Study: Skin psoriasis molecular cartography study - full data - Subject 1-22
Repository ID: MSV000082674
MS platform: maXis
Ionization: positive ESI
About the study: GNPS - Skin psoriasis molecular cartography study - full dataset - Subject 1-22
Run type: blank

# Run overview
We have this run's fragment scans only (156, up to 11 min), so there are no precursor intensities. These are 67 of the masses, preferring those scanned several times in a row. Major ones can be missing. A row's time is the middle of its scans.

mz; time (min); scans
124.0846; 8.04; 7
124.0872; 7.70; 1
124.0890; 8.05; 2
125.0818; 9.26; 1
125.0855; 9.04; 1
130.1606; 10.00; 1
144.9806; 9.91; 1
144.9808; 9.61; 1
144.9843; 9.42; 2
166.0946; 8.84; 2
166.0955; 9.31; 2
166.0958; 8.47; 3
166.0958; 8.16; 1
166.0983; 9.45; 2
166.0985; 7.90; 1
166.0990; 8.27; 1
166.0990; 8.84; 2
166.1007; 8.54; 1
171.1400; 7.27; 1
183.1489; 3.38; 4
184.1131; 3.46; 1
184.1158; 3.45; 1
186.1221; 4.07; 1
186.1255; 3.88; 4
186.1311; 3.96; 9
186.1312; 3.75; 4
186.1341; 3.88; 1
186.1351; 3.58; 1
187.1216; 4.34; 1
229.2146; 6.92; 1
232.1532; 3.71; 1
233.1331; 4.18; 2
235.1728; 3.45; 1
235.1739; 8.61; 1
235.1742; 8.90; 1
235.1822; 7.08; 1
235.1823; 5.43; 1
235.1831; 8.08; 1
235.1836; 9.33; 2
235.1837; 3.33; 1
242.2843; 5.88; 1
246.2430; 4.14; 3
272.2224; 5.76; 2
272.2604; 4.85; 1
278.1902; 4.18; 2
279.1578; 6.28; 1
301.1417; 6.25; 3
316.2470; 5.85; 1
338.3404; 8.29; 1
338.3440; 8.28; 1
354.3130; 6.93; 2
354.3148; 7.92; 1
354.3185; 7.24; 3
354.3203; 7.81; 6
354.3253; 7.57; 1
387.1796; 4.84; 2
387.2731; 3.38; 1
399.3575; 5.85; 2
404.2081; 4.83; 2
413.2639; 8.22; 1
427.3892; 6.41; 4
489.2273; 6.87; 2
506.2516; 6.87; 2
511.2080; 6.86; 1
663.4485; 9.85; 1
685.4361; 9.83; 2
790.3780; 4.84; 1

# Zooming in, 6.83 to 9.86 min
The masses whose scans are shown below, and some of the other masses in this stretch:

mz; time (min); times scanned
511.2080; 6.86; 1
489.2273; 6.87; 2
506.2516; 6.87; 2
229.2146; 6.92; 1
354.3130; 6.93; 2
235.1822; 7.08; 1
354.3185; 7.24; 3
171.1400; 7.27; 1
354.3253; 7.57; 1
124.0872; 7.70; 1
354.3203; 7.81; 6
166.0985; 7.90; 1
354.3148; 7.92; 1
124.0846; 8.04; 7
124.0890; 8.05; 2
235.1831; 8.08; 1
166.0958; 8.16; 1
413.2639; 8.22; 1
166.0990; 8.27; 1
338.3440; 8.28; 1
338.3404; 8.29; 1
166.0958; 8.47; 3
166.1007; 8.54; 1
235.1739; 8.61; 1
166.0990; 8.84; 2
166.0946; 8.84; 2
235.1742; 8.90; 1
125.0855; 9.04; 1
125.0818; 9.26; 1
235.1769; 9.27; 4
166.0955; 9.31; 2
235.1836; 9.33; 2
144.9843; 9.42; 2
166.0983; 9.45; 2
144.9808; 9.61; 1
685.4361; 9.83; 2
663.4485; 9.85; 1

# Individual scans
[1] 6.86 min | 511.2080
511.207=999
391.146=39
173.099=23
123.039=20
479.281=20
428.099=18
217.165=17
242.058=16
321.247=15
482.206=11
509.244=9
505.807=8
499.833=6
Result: The ion is C30H32NaO6+. This ion alone may not settle the call.

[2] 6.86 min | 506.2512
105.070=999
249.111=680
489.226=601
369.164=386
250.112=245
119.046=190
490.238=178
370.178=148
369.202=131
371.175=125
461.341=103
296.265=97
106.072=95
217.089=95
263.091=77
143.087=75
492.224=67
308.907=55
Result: Likely formula C30H32O6 ([M+NH4]+, ion C30H36NO6+). (p = 0.89).
Peaks: m/z 490.238 C30H34O6+• | m/z 489.226 C30H33O6+ (loss of NH3) | m/z 371.175 C21H25NO5+• | m/z 370.178 C25H24NO2+ | m/z 263.091 C14H15O5+ | m/z 249.111 C14H17O4+ | m/z 105.070 C8H9+
Chance of each structure for C30H32O6 [M+NH4]+: Cc1ccc(C2OCC(C3OC(c4ccc(C)cc4)OC4COC(c5ccc(C)cc5)OC43)O2)cc1 0.22 | other 0.78

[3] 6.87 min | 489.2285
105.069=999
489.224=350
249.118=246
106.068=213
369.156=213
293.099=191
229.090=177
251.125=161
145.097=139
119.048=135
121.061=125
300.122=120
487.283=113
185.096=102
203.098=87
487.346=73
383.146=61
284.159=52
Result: Elutes with scan 2, and the two masses fit one molecule, C30H32O6, as [M+NH4]+ there and [M+H]+ here. The ion is then C30H33O6+.

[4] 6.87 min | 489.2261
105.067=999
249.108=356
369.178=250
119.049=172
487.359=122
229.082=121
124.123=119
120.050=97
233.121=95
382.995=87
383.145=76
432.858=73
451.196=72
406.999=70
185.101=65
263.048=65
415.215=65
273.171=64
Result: Comes out with scan 2, and together they fit one molecule, C30H32O6, as [M+NH4]+ there and [M+H]+ here. That would make the ion C30H33O6+.

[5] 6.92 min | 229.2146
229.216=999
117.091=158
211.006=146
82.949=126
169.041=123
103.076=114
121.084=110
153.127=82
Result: The ion is C14H29O2+. A better scan would help confirm this.

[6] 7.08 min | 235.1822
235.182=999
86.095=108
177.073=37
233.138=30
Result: Tentative composition C14H23N2O+. A better scan would help confirm this.

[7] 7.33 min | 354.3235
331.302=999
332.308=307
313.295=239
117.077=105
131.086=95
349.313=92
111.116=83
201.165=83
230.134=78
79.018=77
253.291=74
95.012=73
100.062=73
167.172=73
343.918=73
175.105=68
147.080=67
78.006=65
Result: By mass alone: 131.086 C10H11+, 111.116 C8H15+, 79.018 C5H3O+.

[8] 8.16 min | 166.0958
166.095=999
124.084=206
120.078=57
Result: Tentative composition C6H13N3NaO+. A better scan would help confirm this. (p = 0.70).
Peaks: m/z 166.095 C6H13N3NaO+ (precursor) | m/z 124.084 C4H11N3Na+ (loss of C2H2O)

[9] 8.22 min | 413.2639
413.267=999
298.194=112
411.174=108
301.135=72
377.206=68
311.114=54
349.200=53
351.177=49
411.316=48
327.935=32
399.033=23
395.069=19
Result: The ion is C24H38NaO4+. A better scan would help confirm this.

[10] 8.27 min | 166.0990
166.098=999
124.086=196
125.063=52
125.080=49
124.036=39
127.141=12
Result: Tentative composition C6H17NO2P+. A better scan would help confirm this.

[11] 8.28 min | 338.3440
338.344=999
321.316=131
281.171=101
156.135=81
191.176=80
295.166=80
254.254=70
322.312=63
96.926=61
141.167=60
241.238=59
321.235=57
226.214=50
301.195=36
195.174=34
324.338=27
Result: The ion is C22H44NO+. A better scan would help confirm this.

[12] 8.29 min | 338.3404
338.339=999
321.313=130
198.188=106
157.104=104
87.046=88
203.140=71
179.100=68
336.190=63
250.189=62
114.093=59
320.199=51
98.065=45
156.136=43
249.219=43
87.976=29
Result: Tentative composition C22H44NO+.

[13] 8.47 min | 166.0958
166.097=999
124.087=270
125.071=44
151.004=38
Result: Likely formula C8H11N3O ([M+H]+, ion C8H12N3O+). (p = 0.87).
Peaks: m/z 166.097 C8H12N3O+ (precursor) | m/z 125.071 C6H9N2O+ (loss of C2H3N) | m/z 124.087 C6H10N3+ (loss of C2H2O)

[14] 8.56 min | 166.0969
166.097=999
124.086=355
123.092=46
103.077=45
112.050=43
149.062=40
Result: Tentative composition C8H12N3O+. (p = 0.62).
Peaks: m/z 166.097 C8H12N3O+ (precursor) | m/z 124.086 C6H10N3+ (loss of C2H2O) | m/z 123.092 C7H11N2+ (loss of HNCO) | m/z 112.050 C4H6N3O+ (loss of C4H6)

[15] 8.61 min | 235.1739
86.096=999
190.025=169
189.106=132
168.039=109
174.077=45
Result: By mass alone: 86.096 C5H12N+.

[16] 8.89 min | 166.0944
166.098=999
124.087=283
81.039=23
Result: Likely formula C8H11N3O ([M+H]+, ion C8H12N3O+). (p = 0.73).
Peaks: m/z 166.098 C8H12N3O+ (precursor) | m/z 124.087 C6H10N3+ (loss of C2H2O)

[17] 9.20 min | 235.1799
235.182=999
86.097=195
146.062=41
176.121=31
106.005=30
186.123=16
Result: Likely formula C14H22N2O ([M+H]+, ion C14H23N2O+). (p = 0.80).
Peaks: m/z 235.182 C14H23N2O+ (precursor) | m/z 86.097 C5H12N+

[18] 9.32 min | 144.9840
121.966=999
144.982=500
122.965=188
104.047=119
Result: Tentative composition C5H2N2NaS+. A better scan would help confirm this. Some main peaks are unassigned, so the spectrum may be mixed.

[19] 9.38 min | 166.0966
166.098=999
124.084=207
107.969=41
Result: Tentative composition C8H12N3O+. A better scan would help confirm this.

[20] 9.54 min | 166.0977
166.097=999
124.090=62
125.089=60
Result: Tentative composition C8H12N3O+. A better scan would help confirm this.

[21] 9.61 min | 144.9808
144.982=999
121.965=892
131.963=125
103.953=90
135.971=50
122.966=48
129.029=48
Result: Reads as inorganic or metal-containing ion. (p = 0.80)

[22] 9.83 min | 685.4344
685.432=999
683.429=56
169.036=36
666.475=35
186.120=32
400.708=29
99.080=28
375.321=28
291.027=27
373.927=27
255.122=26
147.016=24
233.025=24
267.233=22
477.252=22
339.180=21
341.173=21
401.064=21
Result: The ion is C42H63NaO4P+. This ion alone may not settle the call.

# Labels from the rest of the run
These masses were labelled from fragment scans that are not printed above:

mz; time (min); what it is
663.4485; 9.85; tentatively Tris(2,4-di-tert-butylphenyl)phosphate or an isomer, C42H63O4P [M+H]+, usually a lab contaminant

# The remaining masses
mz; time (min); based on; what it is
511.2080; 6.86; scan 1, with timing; probably [M+Na]+ of the molecule that gives 506.2516 (C30H32O6)
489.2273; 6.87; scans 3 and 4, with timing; probably [M+H]+ of the molecule that gives 506.2516 (C30H32O6)
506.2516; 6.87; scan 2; probably C30H32O6 [M+NH4]+
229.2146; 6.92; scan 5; probably C14H29O2+
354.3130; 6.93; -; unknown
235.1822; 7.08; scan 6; tentatively C14H23N2O+
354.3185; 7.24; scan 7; unknown
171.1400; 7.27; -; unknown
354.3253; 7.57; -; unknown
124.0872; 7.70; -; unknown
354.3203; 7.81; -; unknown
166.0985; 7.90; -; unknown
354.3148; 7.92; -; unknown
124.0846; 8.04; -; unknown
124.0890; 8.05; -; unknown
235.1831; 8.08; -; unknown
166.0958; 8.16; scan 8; tentatively C6H13N3NaO+
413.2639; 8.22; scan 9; probably C24H38NaO4+
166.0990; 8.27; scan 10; tentatively C6H17NO2P+
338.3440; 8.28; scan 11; probably C22H44NO+
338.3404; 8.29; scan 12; tentatively C22H44NO+
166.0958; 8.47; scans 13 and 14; probably C8H11N3O [M+H]+
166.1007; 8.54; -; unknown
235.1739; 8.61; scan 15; unknown
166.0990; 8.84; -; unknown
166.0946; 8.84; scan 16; probably C8H11N3O [M+H]+
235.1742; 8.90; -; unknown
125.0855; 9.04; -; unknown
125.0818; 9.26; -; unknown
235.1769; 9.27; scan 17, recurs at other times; probably C14H22N2O [M+H]+ (perhaps background, or a peak's tail)
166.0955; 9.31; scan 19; tentatively C8H12N3O+
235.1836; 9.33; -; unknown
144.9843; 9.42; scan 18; tentatively C5H2N2NaS+ (the spectrum may be mixed)
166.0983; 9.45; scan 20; tentatively C8H12N3O+
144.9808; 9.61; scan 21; probably an inorganic or metal-containing ion
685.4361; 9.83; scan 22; probably C42H63NaO4P+

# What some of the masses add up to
- At 6.87 min, 3 masses probably come from one molecule, C30H32O6: 506.2516 [M+NH4]+, 489.2273 [M+H]+ and 511.2080 [M+Na]+.